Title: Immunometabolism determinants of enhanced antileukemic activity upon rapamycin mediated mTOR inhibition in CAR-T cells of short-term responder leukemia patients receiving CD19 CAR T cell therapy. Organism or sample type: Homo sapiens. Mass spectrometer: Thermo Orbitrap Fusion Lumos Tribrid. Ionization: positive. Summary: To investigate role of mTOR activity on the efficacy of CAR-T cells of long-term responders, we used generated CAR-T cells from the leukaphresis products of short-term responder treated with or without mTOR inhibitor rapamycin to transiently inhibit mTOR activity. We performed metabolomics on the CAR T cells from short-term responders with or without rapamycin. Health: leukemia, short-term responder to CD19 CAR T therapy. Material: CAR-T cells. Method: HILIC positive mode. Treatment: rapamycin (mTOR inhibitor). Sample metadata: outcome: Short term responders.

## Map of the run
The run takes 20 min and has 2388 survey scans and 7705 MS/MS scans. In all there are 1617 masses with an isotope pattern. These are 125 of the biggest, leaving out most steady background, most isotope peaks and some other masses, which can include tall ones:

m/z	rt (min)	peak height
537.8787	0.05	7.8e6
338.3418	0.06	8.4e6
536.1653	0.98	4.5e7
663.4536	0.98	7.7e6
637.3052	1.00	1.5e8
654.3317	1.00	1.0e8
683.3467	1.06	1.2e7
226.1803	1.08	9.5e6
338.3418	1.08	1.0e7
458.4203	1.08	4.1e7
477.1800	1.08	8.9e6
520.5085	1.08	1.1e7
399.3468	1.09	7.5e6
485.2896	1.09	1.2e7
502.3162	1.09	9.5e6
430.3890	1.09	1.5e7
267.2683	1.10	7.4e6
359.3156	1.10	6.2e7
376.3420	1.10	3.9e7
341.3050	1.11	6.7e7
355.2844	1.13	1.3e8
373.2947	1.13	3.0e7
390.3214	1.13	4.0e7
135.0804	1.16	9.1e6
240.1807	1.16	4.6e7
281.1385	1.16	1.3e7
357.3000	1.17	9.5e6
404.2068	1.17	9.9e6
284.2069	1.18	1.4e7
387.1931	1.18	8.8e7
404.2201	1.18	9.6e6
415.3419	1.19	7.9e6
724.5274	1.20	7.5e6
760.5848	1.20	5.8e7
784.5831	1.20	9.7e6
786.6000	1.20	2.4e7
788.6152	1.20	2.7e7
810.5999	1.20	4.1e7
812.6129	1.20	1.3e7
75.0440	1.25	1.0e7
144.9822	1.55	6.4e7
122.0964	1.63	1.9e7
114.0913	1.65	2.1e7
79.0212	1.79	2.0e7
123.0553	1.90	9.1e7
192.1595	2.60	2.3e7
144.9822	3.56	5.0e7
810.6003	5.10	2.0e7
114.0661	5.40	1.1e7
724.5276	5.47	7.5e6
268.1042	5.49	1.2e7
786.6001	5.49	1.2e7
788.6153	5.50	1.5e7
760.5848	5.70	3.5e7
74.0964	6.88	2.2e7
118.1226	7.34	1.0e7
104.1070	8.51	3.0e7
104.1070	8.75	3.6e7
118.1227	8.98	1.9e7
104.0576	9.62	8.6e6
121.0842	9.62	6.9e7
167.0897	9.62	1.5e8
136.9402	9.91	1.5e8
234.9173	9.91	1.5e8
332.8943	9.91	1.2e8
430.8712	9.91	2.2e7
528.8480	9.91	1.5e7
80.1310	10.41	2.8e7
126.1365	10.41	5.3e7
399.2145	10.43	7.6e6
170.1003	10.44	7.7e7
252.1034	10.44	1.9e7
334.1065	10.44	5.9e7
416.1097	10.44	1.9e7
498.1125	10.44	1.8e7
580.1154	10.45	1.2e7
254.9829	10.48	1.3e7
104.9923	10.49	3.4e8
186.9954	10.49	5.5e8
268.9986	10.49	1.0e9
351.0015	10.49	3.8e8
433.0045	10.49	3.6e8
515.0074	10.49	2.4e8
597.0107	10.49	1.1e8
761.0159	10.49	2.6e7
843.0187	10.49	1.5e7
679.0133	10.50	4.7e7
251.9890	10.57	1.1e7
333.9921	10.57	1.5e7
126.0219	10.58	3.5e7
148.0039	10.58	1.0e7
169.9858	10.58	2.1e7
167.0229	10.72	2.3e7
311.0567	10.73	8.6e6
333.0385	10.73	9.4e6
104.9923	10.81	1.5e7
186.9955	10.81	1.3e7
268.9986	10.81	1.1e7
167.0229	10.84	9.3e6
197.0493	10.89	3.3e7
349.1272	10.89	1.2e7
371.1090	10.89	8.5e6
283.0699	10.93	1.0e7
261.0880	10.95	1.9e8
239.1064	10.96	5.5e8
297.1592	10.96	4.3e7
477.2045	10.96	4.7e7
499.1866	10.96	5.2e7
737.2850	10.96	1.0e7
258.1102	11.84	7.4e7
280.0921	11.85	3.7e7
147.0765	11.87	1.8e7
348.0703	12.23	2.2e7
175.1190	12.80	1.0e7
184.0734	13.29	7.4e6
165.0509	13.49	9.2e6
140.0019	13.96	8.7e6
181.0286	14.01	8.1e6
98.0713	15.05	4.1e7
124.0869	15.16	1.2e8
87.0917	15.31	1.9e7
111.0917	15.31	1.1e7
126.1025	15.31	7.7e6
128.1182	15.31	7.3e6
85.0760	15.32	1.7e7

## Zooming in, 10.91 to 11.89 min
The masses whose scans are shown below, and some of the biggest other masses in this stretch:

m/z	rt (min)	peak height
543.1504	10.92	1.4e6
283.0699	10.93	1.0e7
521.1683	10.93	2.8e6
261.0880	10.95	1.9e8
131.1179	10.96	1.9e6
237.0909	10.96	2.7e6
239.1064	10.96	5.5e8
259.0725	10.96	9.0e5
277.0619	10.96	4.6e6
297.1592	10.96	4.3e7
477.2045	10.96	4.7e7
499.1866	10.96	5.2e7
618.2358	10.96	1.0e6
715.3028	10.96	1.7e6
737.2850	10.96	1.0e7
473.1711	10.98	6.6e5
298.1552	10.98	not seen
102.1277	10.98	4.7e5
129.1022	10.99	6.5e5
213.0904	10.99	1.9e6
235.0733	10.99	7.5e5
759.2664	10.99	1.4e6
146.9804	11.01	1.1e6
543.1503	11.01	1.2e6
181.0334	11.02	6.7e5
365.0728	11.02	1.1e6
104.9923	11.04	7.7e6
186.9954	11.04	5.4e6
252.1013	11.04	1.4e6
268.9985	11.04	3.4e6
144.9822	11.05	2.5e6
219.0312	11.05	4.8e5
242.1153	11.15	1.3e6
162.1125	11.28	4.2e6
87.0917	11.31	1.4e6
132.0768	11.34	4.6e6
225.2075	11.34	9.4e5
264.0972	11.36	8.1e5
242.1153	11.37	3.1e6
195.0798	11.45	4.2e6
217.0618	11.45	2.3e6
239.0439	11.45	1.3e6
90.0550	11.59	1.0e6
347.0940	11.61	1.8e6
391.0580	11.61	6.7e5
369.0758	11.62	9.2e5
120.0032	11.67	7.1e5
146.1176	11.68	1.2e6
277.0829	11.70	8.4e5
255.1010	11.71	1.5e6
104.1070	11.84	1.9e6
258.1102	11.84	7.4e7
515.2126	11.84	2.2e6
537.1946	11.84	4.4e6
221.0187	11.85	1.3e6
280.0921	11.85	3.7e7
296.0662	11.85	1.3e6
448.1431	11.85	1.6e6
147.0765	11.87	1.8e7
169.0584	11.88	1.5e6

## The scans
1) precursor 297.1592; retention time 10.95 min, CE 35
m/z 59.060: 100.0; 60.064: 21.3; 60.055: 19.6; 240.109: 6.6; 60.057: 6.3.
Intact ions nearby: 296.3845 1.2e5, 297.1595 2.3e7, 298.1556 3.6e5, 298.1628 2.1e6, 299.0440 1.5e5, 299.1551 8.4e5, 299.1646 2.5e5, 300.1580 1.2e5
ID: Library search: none. Ranked ion formulas (unconfirmed): C18H21N2O2+, score 0.23. Fragments with one fitting formula: 59.060 C2H7N2+.

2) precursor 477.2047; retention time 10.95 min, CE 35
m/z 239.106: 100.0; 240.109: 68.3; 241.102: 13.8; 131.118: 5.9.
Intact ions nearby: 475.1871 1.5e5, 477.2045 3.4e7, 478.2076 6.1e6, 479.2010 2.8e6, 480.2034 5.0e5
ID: Ion formula C16H37N4O8S2+; adduct and structure open. Likely class: Diazinanes.
Assigned peaks:
  131.118 C6H15N2O+
  240.109 C9H22NO2S2+
  241.102 C7H17N2O7+

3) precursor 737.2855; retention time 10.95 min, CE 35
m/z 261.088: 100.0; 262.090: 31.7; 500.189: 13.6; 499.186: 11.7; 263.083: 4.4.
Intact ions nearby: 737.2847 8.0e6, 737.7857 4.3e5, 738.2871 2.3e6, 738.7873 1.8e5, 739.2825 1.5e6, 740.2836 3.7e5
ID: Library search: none. Ranked ion formulas (unconfirmed): C26H50N4O18P+, score 0.64. If C26H50N4O18P+: fragments: 500.189 C19H35NO12P+, 261.088 C11H18O5P+.

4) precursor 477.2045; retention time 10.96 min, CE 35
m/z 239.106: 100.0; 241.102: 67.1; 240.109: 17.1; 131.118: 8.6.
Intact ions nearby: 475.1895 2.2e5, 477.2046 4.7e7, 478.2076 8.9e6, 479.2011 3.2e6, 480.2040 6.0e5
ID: Ion formula C16H37N4O8S2+; adduct and structure open. Likely class: Diazinanes.
Assigned peaks:
  131.118 C6H15N2O+
  241.102 C7H17N2O7+

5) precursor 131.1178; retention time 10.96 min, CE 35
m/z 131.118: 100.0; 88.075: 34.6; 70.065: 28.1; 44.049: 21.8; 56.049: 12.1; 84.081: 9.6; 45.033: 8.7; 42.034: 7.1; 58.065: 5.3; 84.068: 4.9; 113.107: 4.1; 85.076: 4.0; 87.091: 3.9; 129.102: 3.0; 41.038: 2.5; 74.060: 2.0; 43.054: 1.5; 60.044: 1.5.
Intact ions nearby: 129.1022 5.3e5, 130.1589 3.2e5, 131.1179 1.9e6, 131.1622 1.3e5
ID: Level 2: 1-Piperazineethanol | C6H14N2O | [M+H]+ | OCCN1CCNCC1 Regioisomers cannot be ruled out by MS2.
Assigned peaks:
  41.038 C3H5+
  42.034 C2H4N+
  43.054 C3H7+
  44.049 C2H6N+
  45.033 C2H5O+
  56.049 C3H6N+
  58.065 C3H8N+
  70.065 C4H8N+
  74.060 C3H8NO+
  84.081 C5H10N+
  85.076 C4H9N2+
  87.091 C4H11N2+
  88.075 C4H10NO+
  113.107 C6H13N2+
  131.118 C6H15N2O+ precursor

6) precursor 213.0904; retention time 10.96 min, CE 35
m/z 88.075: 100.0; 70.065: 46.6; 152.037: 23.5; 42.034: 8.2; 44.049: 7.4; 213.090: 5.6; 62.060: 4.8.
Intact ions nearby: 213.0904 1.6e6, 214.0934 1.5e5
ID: Likely 2-[2-(2-hydroxyethylamino)ethylamino]ethanesulfonic acid, O=S(=O)(O)CCNCCNCCO (C6H16N2O4S, [M+H]+). Likely class: Organic sulfonic acids and derivatives.
Assigned peaks:
  42.034 C2H4N+
  44.049 C2H6N+
  62.060 C2H8NO+
  70.065 C4H8N+
  88.075 C4H10NO+
  152.037 C4H10NO3S+
  213.090 C6H17N2O4S+ precursor
Candidates for C6H16N2O4S [M+H]+, with the chance of each:
  2-[2-(2-hydroxyethylamino)ethylamino]ethanesulfonic acid, O=S(=O)(O)CCNCCNCCO 0.75
  not listed 0.25

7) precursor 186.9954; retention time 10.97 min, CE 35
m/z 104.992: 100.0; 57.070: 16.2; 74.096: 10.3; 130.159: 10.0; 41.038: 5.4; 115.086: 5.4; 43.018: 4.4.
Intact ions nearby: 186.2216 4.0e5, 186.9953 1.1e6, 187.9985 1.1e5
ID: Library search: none. No confident formula.

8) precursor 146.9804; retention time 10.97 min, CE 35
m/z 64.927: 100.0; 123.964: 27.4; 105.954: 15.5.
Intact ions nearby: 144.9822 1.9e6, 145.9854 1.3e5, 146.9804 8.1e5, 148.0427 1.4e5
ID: Reads as inorganic or metal-containing ion.

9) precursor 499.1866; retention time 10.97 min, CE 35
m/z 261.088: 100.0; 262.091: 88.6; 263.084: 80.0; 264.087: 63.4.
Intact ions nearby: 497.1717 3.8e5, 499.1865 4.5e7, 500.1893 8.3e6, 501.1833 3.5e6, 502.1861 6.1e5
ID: Ion formula C16H36N4NaO8S2+; adduct and structure open. Another ion of the same compound would help confirm this.

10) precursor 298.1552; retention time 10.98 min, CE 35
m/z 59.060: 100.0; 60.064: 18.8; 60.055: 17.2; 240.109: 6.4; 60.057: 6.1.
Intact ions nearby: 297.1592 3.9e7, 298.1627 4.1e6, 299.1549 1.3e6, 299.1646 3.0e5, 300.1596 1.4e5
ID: Level 4: C17H19N3O2 | [M+H]+.
Assigned peaks:
  59.060 C2H7N2+

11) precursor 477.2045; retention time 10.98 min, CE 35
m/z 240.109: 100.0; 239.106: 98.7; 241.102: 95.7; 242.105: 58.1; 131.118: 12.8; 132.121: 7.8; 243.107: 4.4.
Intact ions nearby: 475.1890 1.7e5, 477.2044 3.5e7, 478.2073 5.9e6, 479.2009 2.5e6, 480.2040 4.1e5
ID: Ion formula C16H37N4O8S2+; adduct and structure open. Likely class: Diazinanes.
Assigned peaks:
  131.118 C6H15N2O+
  240.109 C11H16N2O4+•
  241.102 C7H17N2O7+
  242.105 C8H20NO5S+

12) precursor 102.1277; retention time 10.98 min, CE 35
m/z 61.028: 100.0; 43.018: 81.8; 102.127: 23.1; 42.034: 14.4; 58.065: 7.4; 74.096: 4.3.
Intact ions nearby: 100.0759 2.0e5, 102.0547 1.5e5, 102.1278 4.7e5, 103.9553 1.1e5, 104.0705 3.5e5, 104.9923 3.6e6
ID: Ion formula probably C6H16N+. The call may need more than this one scan. Some main peaks are unassigned, so the spectrum may be mixed.

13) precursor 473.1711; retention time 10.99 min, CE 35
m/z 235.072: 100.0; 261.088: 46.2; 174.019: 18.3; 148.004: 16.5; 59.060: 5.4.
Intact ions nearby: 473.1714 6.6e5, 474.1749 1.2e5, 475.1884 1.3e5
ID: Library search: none. Ranked ion formulas (unconfirmed): C22H30N2NaO6S+, score 0.11. Fragments with one fitting formula: 59.060 C2H7N2+.

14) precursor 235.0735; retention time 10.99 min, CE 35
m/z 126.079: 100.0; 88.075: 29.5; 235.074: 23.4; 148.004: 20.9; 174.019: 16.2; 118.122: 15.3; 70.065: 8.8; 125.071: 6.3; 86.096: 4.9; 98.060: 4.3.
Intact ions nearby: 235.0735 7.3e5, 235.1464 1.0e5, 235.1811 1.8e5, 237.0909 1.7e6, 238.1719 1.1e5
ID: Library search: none. No confident formula. Fragments with one fitting formula: 125.071 C6H9N2O+, 88.075 C4H10NO+, 70.065 C4H8N+.

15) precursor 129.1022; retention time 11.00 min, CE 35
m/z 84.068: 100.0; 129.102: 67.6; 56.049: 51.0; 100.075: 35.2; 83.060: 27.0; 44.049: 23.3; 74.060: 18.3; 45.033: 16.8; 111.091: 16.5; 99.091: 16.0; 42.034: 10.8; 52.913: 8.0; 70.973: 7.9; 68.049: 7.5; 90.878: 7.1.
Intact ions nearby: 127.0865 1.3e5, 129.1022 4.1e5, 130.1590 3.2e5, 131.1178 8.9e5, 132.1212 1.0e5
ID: C6H13N2O+; most likely C6H12N2O as [M+H]+. No structure assigned.
Assigned peaks:
  42.034 C2H4N+
  44.049 C2H6N+
  45.033 C2H5O+
  56.049 C3H6N+
  68.049 C4H6N+
  74.060 C3H8NO+
  83.060 C4H7N2+
  99.091 C5H11N2+
  100.075 C5H10NO+
  111.091 C6H11N2+
  129.102 C6H13N2O+ precursor
Candidates for C6H12N2O [M+H]+, with the chance of each:
  2-(2,3-dihydro-1H-pyrazin-4-yl)ethanol, OCCN1C=CNCC1 0.45
  2-(3-methyl-2H-imidazol-1-yl)ethanol, CN1C=CN(CCO)C1 0.22
  not listed 0.33

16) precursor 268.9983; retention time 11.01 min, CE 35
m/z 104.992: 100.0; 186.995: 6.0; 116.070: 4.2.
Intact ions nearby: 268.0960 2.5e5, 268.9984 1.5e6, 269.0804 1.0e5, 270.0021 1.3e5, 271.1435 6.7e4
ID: Probably not a sample metabolite as such: salt cluster ion, C6H9O6Na4+.

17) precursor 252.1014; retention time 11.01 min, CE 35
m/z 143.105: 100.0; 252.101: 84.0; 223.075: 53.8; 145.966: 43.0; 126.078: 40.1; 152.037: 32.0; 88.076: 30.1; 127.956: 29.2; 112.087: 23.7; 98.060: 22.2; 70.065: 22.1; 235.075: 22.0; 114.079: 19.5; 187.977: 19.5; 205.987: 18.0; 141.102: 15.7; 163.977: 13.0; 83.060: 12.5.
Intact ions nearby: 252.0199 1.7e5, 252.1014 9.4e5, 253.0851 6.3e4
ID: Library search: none. Ranked ion formulas (unconfirmed): C8H18N3O4S+, score 0.85. The first would be C8H17N3O4S as [M+H]+. If C8H18N3O4S+: fragments: 235.075 C8H15N2O4S+, 223.075 C7H15N2O4S+, 152.037 C4H10NO3S+, 141.102 C7H13N2O+, 112.087 C5H10N3+, 98.060 C5H8NO+, 88.076 C4H10NO+, 83.060 C4H7N2+, 70.065 C4H8N+. Mass differences fit NH3 to 235.075.

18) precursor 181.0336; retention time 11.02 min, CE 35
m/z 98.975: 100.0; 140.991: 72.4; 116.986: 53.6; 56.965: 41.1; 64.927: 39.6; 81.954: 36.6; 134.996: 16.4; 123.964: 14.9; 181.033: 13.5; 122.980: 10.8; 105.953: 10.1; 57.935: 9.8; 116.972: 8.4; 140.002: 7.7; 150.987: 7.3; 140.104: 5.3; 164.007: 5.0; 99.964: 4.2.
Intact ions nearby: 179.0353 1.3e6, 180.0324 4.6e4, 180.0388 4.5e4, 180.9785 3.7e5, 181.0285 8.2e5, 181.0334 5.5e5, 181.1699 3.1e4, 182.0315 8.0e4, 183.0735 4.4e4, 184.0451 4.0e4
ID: Reads as inorganic or metal-containing ion. The spectrum may be mixed.

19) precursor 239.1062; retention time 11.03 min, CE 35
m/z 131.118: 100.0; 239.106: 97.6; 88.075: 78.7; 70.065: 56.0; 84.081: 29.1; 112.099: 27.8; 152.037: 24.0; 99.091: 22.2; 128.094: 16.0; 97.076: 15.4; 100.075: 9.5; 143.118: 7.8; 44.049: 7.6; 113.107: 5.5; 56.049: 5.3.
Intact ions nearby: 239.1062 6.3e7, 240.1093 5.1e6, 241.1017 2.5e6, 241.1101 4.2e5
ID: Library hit: 4-(2-Hydroxyethyl)-1-piperazineethanesulfonic acid; C8H18N2O4S; [M+H]+; O=S(=O)([O-])CCN1CC[NH+](CCO)CC1. No standard was run, so an isomer is possible. Compound class: Organoheterocyclic compounds / Diazinanes.
Assigned peaks:
  44.049 C2H6N+
  70.065 C4H8N+
  84.081 C5H10N+
  88.075 C4H10NO+
  97.076 C5H9N2+
  99.091 C5H11N2+
  100.075 C5H10NO+
  131.118 C6H15N2O+
  143.118 C7H15N2O+
  152.037 C4H10NO3S+
  239.106 C8H19N2O4S+ precursor

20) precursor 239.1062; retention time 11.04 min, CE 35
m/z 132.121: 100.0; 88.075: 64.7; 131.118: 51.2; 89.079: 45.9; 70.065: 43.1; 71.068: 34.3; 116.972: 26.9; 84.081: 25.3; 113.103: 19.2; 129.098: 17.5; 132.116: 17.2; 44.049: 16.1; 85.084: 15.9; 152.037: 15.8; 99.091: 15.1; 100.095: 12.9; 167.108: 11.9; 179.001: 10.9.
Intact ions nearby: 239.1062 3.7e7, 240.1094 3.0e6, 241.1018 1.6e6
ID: Ion formula C8H19N2O4S+; adduct and structure open. Some main peaks are unassigned, so the spectrum may be mixed.

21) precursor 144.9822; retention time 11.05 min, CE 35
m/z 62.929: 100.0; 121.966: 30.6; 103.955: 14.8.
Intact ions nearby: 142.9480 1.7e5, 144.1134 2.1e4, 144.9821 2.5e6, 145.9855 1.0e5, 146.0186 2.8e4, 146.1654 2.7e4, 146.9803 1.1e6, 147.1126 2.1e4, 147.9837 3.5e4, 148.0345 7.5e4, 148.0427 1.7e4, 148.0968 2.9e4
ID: Reads as inorganic or metal-containing ion.

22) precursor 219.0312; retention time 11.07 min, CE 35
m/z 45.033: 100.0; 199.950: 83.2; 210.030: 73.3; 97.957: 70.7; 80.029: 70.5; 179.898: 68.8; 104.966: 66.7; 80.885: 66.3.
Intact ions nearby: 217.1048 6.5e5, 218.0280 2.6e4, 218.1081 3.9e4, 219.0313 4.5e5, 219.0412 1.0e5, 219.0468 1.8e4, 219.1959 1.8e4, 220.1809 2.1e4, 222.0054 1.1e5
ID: Reads as inorganic or metal-containing ion.

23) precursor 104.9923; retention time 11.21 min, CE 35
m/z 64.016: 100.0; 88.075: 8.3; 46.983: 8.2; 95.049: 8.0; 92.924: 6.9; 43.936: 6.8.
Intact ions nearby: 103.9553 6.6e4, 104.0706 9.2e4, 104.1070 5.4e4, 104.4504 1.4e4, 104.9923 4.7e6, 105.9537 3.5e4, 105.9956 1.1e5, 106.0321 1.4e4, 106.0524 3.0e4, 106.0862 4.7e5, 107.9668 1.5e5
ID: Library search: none. No confident formula.

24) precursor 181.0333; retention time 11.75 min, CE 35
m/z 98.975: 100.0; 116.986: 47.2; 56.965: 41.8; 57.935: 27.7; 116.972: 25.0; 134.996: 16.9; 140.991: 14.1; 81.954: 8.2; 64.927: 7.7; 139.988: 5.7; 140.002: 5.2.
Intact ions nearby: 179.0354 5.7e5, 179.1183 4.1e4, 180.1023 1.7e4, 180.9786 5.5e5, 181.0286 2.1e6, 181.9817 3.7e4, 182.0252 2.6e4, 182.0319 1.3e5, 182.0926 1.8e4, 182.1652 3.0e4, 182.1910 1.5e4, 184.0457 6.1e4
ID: Reads as inorganic or metal-containing ion. The spectrum may be mixed.

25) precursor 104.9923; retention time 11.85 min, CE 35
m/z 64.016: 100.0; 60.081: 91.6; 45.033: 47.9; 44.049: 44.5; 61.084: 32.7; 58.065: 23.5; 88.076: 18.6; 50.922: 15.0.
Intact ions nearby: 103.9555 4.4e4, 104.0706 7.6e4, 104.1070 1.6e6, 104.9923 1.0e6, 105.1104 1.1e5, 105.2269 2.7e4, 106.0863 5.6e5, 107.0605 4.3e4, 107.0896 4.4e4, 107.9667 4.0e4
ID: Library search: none. No confident formula.

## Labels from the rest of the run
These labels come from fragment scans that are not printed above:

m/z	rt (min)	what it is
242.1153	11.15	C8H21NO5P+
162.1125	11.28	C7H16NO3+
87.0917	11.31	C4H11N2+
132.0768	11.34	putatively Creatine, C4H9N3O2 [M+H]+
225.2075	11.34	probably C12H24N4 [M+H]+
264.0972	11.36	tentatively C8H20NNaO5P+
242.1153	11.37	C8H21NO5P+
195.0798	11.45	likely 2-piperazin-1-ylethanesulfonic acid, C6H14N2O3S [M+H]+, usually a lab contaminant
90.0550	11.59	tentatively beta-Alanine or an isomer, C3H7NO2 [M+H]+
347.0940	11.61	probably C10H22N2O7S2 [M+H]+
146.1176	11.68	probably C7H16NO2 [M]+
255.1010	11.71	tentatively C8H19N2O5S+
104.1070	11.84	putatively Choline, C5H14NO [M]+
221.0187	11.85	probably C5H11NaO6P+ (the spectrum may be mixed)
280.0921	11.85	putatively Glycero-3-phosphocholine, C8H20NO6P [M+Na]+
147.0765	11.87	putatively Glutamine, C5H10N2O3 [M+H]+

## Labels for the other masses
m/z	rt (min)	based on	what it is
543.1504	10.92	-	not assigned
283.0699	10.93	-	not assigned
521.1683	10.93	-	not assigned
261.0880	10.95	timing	probably [M+Na]+ of the molecule that gives 239.1064 (C8H18N2O4S), usually a lab contaminant
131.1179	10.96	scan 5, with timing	putatively 1-Piperazineethanol, C6H14N2O [M+H]+, usually a lab contaminant, though it may just be an in-source fragment of the molecule that gives 239.1064 (C8H18N2O4S), usually a lab contaminant
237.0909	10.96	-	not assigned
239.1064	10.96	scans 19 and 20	putatively 4-(2-Hydroxyethyl)-1-piperazineethanesulfonic acid, C8H18N2O4S [M+H]+, usually a lab contaminant
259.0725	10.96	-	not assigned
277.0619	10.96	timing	probably [M+K]+ of the molecule that gives 239.1064 (C8H18N2O4S), usually a lab contaminant
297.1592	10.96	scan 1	not assigned
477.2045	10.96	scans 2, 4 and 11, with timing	probably [2M+H]+ of the molecule that gives 239.1064 (C8H18N2O4S), usually a lab contaminant
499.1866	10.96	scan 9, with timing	probably [2M+Na]+ of the molecule that gives 239.1064 (C8H18N2O4S), usually a lab contaminant
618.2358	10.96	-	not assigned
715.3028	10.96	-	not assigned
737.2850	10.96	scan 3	not assigned
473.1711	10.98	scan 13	not assigned
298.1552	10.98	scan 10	probably C17H19N3O2 [M+H]+ (not in the survey scan, so doubtful)
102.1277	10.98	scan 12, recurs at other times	tentatively C6H16N+ (the spectrum may be mixed) (perhaps background, or a peak's tail)
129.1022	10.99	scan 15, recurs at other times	probably C6H12N2O [M+H]+ (perhaps background, or a peak's tail)
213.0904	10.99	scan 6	likely 2-[2-(2-hydroxyethylamino)ethylamino]ethanesulfonic acid, C6H16N2O4S [M+H]+, usually a lab contaminant
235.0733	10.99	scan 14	not assigned
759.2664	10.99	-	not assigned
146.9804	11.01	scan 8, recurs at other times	probably an inorganic or metal-containing ion (perhaps background, or a peak's tail)
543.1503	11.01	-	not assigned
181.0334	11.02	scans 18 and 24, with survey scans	probably an isotope peak of 179.0353
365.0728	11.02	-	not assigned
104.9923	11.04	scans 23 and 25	not assigned
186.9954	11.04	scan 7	not assigned
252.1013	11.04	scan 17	not assigned
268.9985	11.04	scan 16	probably a salt cluster ion
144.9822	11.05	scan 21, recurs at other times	probably an inorganic or metal-containing ion (perhaps background, or a peak's tail)
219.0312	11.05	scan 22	probably an inorganic or metal-containing ion
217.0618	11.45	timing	probably [M+Na]+ of the molecule that gives 195.0798 (likely 2-piperazin-1-ylethanesulfonic acid), usually a lab contaminant
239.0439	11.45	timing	probably [M+2Na-H]+ of the molecule that gives 195.0798 (likely 2-piperazin-1-ylethanesulfonic acid), usually a lab contaminant
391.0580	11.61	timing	probably [M+2Na-H]+ of the molecule that gives 347.0940 (C10H22N2O7S2)
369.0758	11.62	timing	probably [M+Na]+ of the molecule that gives 347.0940 (C10H22N2O7S2)
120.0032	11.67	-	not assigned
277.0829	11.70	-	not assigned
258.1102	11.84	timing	probably [M+H]+ of the molecule that gives 280.0921 (putatively Glycero-3-phosphocholine)
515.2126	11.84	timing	probably [2M+H]+ of the molecule that gives 280.0921 (putatively Glycero-3-phosphocholine)
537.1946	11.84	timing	probably [2M+Na]+ of the molecule that gives 280.0921 (putatively Glycero-3-phosphocholine)
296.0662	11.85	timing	probably [M+K]+ of the molecule that gives 280.0921 (putatively Glycero-3-phosphocholine)
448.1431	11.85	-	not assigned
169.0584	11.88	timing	probably [M+Na]+ of the molecule that gives 147.0765 (putatively Glutamine)

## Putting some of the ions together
- At 10.96 min, 5 masses probably come from one molecule, putatively 4-(2-Hydroxyethyl)-1-piperazineethanesulfonic acid (C8H18N2O4S), usually a lab contaminant: 239.1064 [M+H]+, 261.0880 [M+Na]+, 277.0619 [M+K]+, 477.2045 [2M+H]+ and 499.1866 [2M+Na]+.
- At 11.45 min, 3 masses probably come from one molecule, likely 2-piperazin-1-ylethanesulfonic acid (C6H14N2O3S), usually a lab contaminant: 195.0798 [M+H]+, 217.0618 [M+Na]+ and 239.0439 [M+2Na-H]+.
- At 11.61 min, 3 masses probably come from one molecule, C10H22N2O7S2: 347.0940 [M+H]+, 369.0758 [M+Na]+ and 391.0580 [M+2Na-H]+.
- At 11.85 min, 5 masses probably come from one molecule, putatively Glycero-3-phosphocholine (C8H20NO6P): 280.0921 [M+Na]+, 258.1102 [M+H]+, 296.0662 [M+K]+, 515.2126 [2M+H]+ and 537.1946 [2M+Na]+.
- At 11.87 min, 2 masses probably come from one molecule, putatively Glutamine (C5H10N2O3): 147.0765 [M+H]+ and 169.0584 [M+Na]+.